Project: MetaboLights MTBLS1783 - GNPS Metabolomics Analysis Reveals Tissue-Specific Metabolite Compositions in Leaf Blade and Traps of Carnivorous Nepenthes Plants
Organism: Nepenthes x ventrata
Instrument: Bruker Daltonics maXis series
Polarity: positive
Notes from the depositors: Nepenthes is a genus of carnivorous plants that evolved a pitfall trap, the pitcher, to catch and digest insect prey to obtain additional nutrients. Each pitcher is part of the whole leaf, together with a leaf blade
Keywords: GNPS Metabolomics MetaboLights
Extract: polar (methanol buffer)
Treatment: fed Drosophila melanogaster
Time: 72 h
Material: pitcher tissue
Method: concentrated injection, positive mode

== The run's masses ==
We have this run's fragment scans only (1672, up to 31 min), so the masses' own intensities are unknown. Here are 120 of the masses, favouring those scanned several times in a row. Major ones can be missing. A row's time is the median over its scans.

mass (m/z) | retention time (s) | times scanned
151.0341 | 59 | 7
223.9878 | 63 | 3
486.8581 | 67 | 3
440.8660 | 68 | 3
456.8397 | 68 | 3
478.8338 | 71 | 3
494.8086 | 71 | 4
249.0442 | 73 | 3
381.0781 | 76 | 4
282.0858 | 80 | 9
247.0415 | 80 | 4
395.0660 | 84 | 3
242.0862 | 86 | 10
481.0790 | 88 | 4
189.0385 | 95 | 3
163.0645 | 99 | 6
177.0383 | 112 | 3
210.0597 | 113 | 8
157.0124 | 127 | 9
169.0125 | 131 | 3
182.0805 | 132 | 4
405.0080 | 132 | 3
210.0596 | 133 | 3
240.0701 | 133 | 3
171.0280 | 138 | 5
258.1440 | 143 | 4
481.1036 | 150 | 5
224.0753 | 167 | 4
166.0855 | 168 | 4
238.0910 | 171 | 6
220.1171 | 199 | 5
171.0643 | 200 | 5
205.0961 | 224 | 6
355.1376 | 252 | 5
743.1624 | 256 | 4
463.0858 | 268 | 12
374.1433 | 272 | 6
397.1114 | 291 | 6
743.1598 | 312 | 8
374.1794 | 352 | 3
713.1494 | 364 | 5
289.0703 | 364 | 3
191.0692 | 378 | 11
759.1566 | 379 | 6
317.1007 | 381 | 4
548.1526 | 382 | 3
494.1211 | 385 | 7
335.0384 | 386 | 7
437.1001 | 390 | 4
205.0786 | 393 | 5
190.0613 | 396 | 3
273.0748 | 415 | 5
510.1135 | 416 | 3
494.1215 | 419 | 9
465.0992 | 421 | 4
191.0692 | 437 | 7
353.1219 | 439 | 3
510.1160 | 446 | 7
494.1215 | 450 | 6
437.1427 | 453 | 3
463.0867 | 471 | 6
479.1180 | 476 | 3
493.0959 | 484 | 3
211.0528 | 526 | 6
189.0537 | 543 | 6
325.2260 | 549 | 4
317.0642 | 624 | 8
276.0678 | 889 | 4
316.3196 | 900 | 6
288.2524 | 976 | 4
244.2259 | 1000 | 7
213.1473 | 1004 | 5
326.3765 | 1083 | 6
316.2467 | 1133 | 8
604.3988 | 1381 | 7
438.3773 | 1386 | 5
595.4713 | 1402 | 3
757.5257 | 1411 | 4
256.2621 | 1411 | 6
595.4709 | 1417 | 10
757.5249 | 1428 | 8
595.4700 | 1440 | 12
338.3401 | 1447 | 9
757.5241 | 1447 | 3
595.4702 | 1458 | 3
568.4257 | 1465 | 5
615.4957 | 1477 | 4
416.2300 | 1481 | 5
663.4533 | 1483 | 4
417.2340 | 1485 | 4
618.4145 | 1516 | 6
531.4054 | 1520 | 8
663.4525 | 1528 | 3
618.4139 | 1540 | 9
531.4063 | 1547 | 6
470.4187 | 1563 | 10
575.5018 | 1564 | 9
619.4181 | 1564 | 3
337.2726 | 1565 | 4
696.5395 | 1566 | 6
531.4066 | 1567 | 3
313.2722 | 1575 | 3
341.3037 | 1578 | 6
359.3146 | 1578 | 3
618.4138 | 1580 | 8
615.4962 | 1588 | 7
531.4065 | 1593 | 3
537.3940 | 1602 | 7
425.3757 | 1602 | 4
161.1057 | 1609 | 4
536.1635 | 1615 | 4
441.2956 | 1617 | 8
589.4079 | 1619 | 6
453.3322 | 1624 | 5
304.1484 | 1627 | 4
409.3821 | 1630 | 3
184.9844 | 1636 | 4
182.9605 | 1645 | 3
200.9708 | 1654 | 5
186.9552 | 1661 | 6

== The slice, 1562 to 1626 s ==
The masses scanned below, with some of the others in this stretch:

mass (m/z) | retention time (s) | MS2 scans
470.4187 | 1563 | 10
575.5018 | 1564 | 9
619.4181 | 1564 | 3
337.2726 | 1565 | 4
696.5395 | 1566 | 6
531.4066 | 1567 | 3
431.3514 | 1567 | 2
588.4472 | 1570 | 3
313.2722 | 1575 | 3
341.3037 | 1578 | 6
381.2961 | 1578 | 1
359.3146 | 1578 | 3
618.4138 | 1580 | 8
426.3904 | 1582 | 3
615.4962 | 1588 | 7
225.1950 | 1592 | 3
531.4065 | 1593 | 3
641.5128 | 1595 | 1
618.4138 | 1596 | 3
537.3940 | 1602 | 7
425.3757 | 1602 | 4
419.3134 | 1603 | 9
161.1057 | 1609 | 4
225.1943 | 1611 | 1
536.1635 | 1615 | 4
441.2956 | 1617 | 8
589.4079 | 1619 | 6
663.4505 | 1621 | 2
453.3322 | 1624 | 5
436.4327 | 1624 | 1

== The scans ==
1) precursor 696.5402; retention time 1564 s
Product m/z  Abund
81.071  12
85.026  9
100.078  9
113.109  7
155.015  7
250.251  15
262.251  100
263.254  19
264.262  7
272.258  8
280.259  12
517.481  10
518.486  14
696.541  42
Likely formula C40H73NO8 ([M+H]+, ion C40H74NO8+). Confidence 0.85.
Fragment ions: m/z 250.251 C17H32N+ | m/z 262.251 C18H32N+ | m/z 272.258 C16H34NO2+ | m/z 517.481 C31H65O5+ | m/z 518.486 C38H62+• | m/z 696.541 precursor

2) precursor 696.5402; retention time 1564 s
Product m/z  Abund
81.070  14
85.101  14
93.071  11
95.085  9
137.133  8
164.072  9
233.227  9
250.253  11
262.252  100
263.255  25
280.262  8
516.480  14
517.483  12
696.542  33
Likely the lipid HexCer 34:3;O2 (C40H73NO8, [M+H]+). Confidence 0.82.
Fragment ions: m/z 81.070 C6H9+ | m/z 85.101 C6H13+ | m/z 95.085 C7H11+ | m/z 137.133 C10H17+ | m/z 233.227 C17H29+ | m/z 250.253 C17H32N+ | m/z 262.252 C18H32N+ | m/z 280.262 C18H34NO+ | m/z 517.483 C31H65O5+ | m/z 696.542 precursor

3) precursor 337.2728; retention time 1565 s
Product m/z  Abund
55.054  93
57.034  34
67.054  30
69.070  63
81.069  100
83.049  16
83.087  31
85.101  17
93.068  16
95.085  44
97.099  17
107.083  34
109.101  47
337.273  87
A weak lead: MG 18:2, C21H38O4, [M+H-H2O]+. Confidence 0.66.
Fragment ions: m/z 55.054 C4H7+ | m/z 57.034 C3H5O+ | m/z 67.054 C5H7+ | m/z 69.070 C5H9+ | m/z 81.069 C6H9+ | m/z 83.049 C5H7O+ | m/z 85.101 C6H13+ | m/z 95.085 C7H11+ | m/z 109.101 C8H13+ | m/z 337.273 precursor

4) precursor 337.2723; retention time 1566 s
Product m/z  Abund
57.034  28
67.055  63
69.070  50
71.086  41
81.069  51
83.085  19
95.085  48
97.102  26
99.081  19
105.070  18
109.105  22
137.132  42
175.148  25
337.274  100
A weak lead: MG 18:2, C21H38O4, [M+H-H2O]+. Confidence 0.66.
Fragment ions: m/z 67.055 C5H7+ | m/z 69.070 C5H9+ | m/z 71.086 C5H11+ | m/z 81.069 C6H9+ | m/z 83.085 C6H11+ | m/z 95.085 C7H11+ | m/z 99.081 C6H11O+ | m/z 105.070 C8H9+ | m/z 137.132 C10H17+ | m/z 175.148 C13H19+ | m/z 337.274 precursor

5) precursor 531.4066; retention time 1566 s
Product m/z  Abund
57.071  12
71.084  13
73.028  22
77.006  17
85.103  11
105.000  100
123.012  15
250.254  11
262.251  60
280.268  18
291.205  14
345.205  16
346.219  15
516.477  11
Ion formula probably C30H59O5S+. A better scan would help confirm this.

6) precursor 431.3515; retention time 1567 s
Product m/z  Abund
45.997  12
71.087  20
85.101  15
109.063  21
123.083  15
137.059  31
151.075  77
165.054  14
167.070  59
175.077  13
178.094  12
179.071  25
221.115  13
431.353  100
Ion formula C28H47O3+; adduct and structure open. A better scan would help confirm this.

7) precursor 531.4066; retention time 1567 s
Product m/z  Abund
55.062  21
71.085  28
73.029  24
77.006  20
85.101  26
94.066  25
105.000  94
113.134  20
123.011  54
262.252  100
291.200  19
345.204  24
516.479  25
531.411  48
Ion formula probably C30H59O5S+.

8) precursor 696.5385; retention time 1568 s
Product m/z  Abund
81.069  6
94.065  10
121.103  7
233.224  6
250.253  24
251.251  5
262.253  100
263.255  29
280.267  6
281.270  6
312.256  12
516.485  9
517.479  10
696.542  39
Likely the lipid HexCer 34:3;O2 (C40H73NO8, [M+H]+). Confidence 0.82.
Fragment ions: m/z 81.069 C6H9+ | m/z 94.065 C6H8N+ | m/z 250.253 C17H32N+ | m/z 262.253 C18H32N+ | m/z 517.479 C31H65O5+ | m/z 696.542 precursor

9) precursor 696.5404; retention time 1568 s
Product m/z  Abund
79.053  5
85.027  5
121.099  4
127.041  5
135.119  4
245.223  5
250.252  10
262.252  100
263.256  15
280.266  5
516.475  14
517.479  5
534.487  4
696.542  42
Likely formula C40H73NO8 ([M+H]+, ion C40H74NO8+). Confidence 0.94. Likely class: Sphingolipids.
Fragment ions: m/z 250.252 C17H32N+ | m/z 262.252 C18H32N+ | m/z 516.475 C34H62NO2+ | m/z 534.487 C34H64NO3+ | m/z 696.542 precursor

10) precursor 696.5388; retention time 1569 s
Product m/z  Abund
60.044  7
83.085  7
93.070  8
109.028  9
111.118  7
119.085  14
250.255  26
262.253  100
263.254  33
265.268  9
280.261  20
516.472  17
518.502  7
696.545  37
Likely formula C40H73NO8 ([M+H]+, ion C40H74NO8+). Confidence 0.82.
Fragment ions: m/z 60.044 C2H6NO+ | m/z 83.085 C6H11+ | m/z 93.070 C7H9+ | m/z 109.028 C6H5O2+ | m/z 119.085 C9H11+ | m/z 262.253 C18H32N+ | m/z 696.545 precursor

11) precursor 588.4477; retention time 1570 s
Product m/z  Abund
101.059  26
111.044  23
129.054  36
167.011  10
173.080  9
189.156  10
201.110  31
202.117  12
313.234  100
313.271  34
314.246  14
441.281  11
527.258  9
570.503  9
Not annotated.

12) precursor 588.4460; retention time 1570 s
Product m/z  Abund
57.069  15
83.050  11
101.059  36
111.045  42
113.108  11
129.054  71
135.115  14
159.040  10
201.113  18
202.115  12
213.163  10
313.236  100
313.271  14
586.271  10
Low-mass fragments fit 113.108 C6H13N2+, 57.069 C4H9+.

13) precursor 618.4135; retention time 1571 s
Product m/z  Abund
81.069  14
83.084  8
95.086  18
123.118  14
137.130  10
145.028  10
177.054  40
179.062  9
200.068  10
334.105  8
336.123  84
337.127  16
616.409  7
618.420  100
Low-mass fragments fit 95.086 C7H11+, 83.084 C6H11+, 81.069 C6H9+.

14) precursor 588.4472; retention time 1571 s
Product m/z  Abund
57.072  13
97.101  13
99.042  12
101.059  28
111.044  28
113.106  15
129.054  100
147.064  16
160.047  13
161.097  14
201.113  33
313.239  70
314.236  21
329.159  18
Low-mass fragments fit 113.106 C6H13N2+, 97.101 C7H13+.

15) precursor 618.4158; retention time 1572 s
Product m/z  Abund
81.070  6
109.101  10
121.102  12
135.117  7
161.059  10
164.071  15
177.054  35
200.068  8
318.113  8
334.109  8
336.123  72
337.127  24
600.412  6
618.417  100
Low-mass fragments fit 135.117 C10H15+, 121.102 C9H13+, 109.101 C8H13+, 81.070 C6H9+.

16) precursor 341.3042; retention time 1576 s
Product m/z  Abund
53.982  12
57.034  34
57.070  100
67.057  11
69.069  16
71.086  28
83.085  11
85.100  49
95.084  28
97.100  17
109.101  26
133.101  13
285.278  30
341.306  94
Ion formula C21H41O3+; adduct and structure open. Confidence 1.00.
Fragment ions: m/z 57.034 C3H5O+ | m/z 57.070 C4H9+ | m/z 69.069 C5H9+ | m/z 71.086 C5H11+ | m/z 83.085 C6H11+ | m/z 97.100 C7H13+ | m/z 109.101 C8H13+ | m/z 133.101 C10H13+ | m/z 285.278 C18H37O2+ (C3H4O lost) | m/z 341.306 precursor

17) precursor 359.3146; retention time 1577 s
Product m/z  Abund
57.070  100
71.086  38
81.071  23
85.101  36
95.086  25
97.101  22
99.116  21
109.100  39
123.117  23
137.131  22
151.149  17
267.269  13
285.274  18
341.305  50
[M+H]+ of C21H42O4. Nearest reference: MG 18:0; the fit is partial. The spectrum gives chain length, not branching or attachment site.
Fragment ions: m/z 57.070 C4H9+ | m/z 71.086 C5H11+ | m/z 85.101 C6H13+ | m/z 95.086 C7H11+ | m/z 97.101 C7H13+ | m/z 99.116 C7H15+ | m/z 109.100 C8H13+ | m/z 123.117 C9H15+ | m/z 137.131 C10H17+ | m/z 151.149 C11H19+ | m/z 267.269 C18H35O+ (C3H8O3 lost) | m/z 341.305 C21H41O3+ (H2O lost)

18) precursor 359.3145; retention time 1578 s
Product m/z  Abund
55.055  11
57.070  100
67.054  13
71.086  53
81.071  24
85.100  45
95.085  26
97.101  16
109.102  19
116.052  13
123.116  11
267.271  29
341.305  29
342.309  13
[M+H]+ of MG 18:0, C21H42O4; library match, given at the level the spectrum supports.
Fragment ions: m/z 55.055 C4H7+ | m/z 57.070 C4H9+ | m/z 67.054 C5H7+ | m/z 71.086 C5H11+ | m/z 81.071 C6H9+ | m/z 85.100 C6H13+ | m/z 95.085 C7H11+ | m/z 97.101 C7H13+ | m/z 123.116 C9H15+ | m/z 341.305 C21H41O3+ (H2O lost)

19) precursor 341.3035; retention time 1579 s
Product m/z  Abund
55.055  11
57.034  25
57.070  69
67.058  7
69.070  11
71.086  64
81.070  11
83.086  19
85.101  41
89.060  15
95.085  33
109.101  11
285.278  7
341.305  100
Appears at about the same time as scan 18, and together they fit one molecule, C21H42O4, as [M+H]+ there and [M+H-H2O]+ here. So this ion is probably C21H41O3+.
Fragment ions: m/z 57.034 C3H5O+ | m/z 57.070 C4H9+ | m/z 69.070 C5H9+ | m/z 71.086 C5H11+ | m/z 81.070 C6H9+ | m/z 83.086 C6H11+ | m/z 85.101 C6H13+ | m/z 95.085 C7H11+ | m/z 109.101 C8H13+ | m/z 285.278 C18H37O2+ (C3H4O lost) | m/z 341.305 precursor

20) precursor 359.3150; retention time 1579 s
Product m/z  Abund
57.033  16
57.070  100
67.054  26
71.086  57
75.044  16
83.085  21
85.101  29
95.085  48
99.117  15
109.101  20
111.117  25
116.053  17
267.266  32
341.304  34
[M+H]+ of C21H42O4. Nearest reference: MG 18:0; the fit is partial.
Fragment ions: m/z 57.033 C3H5O+ | m/z 57.070 C4H9+ | m/z 67.054 C5H7+ | m/z 71.086 C5H11+ | m/z 75.044 C3H7O2+ | m/z 83.085 C6H11+ | m/z 85.101 C6H13+ | m/z 95.085 C7H11+ | m/z 99.117 C7H15+ | m/z 109.101 C8H13+ | m/z 111.117 C8H15+ | m/z 267.266 C18H35O+ (C3H8O3 lost) | m/z 341.304 C21H41O3+ (H2O lost)

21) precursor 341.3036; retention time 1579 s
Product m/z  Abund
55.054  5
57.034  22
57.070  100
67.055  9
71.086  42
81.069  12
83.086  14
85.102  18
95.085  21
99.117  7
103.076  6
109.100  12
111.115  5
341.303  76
Appears at about the same time as scan 18, and together they fit one molecule, C21H42O4, as [M+H]+ there and [M+H-H2O]+ here. That would make the ion C21H41O3+.
Fragment ions: m/z 55.054 C4H7+ | m/z 57.034 C3H5O+ | m/z 57.070 C4H9+ | m/z 67.055 C5H7+ | m/z 71.086 C5H11+ | m/z 81.069 C6H9+ | m/z 83.086 C6H11+ | m/z 85.102 C6H13+ | m/z 95.085 C7H11+ | m/z 99.117 C7H15+ | m/z 103.076 C5H11O2+ | m/z 109.100 C8H13+ | m/z 341.303 precursor

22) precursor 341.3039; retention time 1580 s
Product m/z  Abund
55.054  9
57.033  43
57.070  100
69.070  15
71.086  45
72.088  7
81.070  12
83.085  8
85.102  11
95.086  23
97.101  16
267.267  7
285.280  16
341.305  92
Comes out with scan 18, and together they fit one molecule, C21H42O4, as [M+H]+ there and [M+H-H2O]+ here. That would make the ion C21H41O3+.
Fragment ions: m/z 55.054 C4H7+ | m/z 57.033 C3H5O+ | m/z 57.070 C4H9+ | m/z 69.070 C5H9+ | m/z 71.086 C5H11+ | m/z 81.070 C6H9+ | m/z 83.085 C6H11+ | m/z 85.102 C6H13+ | m/z 97.101 C7H13+ | m/z 267.267 C18H35O+ (C3H6O2 lost) | m/z 341.305 precursor

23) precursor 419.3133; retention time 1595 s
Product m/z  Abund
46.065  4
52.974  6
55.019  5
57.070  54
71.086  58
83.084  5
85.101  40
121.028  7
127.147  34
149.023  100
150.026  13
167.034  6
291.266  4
Level 4: C26H42O4 | [M+H]+.
Fragment ions: m/z 57.070 C4H9+ | m/z 71.086 C5H11+ | m/z 85.101 C6H13+ | m/z 121.028 C7H5O2+ | m/z 127.147 C9H19+ | m/z 149.023 C8H5O3+ | m/z 167.034 C8H7O4+ | m/z 291.266 C20H35O+

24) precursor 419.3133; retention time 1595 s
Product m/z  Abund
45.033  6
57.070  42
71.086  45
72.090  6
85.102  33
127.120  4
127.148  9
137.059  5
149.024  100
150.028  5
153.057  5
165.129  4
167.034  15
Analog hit: a known compound | CC(CC(=O)OCC=CCO)C1CCC2C3CCC4CC(O)CCC4(C)C3CCC12C | [M+H]+ | delta -14.0157 | -CH2. 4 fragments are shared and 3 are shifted. Formula C26H42O4, [M+H]+. Treat the relationship as a lead only.
Fragment ions: m/z 57.070 C4H9+ | m/z 71.086 C5H11+ | m/z 85.102 C6H13+ | m/z 127.148 C9H19+ | m/z 149.024 C8H5O3+ | m/z 167.034 C8H7O4+

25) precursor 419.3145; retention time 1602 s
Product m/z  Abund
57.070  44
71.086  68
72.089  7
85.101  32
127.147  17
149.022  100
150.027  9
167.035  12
Tentative: Diisononyl phthalate (C26H42O4, [M+H]+), CC(C)CCCCCCOC(=O)c1ccccc1C(=O)OCCCCCCC(C)C, or a close isomer. Could also be Maxacalcitol (C=C1C(=CC=C2CCCC3(C)C2CCC3C(C)OCCC(C)(C)O)CC(O)CC1O).
Fragment ions: m/z 57.070 C4H9+ | m/z 71.086 C5H11+ | m/z 85.101 C6H13+ | m/z 149.022 C8H5O3+

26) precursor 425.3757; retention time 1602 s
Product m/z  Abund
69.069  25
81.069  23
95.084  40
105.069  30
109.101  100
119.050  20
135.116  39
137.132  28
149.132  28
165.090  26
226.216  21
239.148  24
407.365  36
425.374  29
Ion formula C30H49O+; adduct and structure open. Confidence 0.99.
Fragment ions: m/z 69.069 C5H9+ | m/z 81.069 C6H9+ | m/z 95.084 C7H11+ | m/z 105.069 C8H9+ | m/z 109.101 C8H13+ | m/z 135.116 C10H15+ | m/z 137.132 C10H17+ | m/z 149.132 C11H17+ | m/z 407.365 C30H47+ (H2O lost) | m/z 425.374 precursor

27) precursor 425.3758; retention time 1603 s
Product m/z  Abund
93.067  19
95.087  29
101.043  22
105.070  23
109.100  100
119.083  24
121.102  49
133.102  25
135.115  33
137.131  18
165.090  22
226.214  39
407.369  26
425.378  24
Ion formula C30H49O+; adduct and structure open. Confidence 1.00.
Ranked candidates for C30H48O [M+H]+: 0.12 Lupenone, C=C(C)C1CCC2(C)CCC3(C)C(CCC4C5(C)CCC(=O)C(C)(C)C5CCC43C)C12 | 0.04 Taraxasterone, C=C1CCC2(C)CCC3(C)C(CCC4C5(C)CCC(=O)C(C)(C)C5CCC43C)C2C1C | 0.04 21-Hopen-3-one, CC(C)=C1CCC2(C)C1CCC1(C)C2CCC2C3(C)CCC(=O)C(C)(C)C3CCC21C | 0.80 other
Fragment ions: m/z 105.070 C8H9+ | m/z 109.100 C8H13+ | m/z 121.102 C9H13+ | m/z 133.102 C10H13+ | m/z 137.131 C10H17+ | m/z 407.369 C30H47+ (H2O lost) | m/z 425.378 precursor

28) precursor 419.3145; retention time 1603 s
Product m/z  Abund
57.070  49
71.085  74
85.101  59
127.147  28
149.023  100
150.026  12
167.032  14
Formula only (level 4): C26H42O4, [M+H]+.
Fragment ions: m/z 57.070 C4H9+ | m/z 71.085 C5H11+ | m/z 85.101 C6H13+ | m/z 127.147 C9H19+ | m/z 149.023 C8H5O3+

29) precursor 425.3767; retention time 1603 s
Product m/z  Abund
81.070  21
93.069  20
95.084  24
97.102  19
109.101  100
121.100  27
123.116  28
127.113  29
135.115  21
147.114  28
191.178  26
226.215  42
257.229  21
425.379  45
Ion formula C30H49O+; adduct and structure open. Confidence 0.93.
Ranked candidates for C30H48O [M+H]+: 0.07 Lupenone, C=C(C)C1CCC2(C)CCC3(C)C(CCC4C5(C)CCC(=O)C(C)(C)C5CCC43C)C12 | 0.04 CC(C)C1=C2CCC3(C)C(CCC4C5C6OCC5(CCC6(C)C)CCC43C)C2(C)CC1 | 0.89 other
Fragment ions: m/z 81.070 C6H9+ | m/z 93.069 C7H9+ | m/z 95.084 C7H11+ | m/z 97.102 C7H13+ | m/z 109.101 C8H13+ | m/z 121.100 C9H13+ | m/z 123.116 C9H15+ | m/z 191.178 C14H23+ | m/z 425.379 precursor

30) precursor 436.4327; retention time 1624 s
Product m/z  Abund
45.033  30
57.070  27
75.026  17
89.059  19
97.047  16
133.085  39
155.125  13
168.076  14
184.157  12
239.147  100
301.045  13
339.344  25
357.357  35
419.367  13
Low-mass fragments fit 89.059 C4H9O2+, 57.070 C4H9+, 45.033 C2H5O+.

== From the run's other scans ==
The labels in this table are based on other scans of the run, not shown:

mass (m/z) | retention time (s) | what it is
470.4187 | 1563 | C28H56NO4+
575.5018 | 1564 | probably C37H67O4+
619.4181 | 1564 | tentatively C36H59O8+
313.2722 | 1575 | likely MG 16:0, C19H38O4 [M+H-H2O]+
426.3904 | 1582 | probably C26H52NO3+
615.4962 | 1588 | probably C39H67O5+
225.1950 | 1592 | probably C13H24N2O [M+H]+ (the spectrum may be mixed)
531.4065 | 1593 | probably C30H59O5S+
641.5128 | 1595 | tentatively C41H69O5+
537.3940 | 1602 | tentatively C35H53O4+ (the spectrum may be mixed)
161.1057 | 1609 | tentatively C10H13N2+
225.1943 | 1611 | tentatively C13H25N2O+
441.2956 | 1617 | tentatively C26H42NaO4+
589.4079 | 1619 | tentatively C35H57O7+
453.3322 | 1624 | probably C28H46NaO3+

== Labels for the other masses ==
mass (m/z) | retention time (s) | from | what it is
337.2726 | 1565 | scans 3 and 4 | tentatively MG 18:2, C21H38O4 [M+H-H2O]+
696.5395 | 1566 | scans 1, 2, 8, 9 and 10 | likely HexCer 34:3;O2, C40H73NO8 [M+H]+
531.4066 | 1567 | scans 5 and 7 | tentatively C30H59O5S+
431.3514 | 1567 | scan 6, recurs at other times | probably C28H47O3+ (perhaps background, or a peak's tail)
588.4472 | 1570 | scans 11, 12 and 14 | unknown
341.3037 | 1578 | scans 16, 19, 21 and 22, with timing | probably [M+H-H2O]+ of the molecule that gives 359.3146 (putatively MG 18:0)
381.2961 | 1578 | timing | probably [M+Na]+ of the molecule that gives 359.3146 (putatively MG 18:0)
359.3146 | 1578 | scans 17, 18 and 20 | putatively MG 18:0, C21H42O4 [M+H]+
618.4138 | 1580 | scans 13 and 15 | unknown
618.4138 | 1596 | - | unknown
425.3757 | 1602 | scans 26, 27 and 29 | C30H49O+
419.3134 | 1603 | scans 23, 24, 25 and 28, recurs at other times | tentatively Diisononyl phthalate or an isomer, C26H42O4 [M+H]+, usually a lab contaminant (perhaps background, or a peak's tail)
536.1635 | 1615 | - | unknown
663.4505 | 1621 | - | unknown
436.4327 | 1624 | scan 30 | unknown

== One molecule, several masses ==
- At 1578 s, 3 masses probably come from one molecule, putatively MG 18:0 (C21H42O4): 359.3146 [M+H]+, 381.2961 [M+Na]+ and 341.3037 [M+H-H2O]+.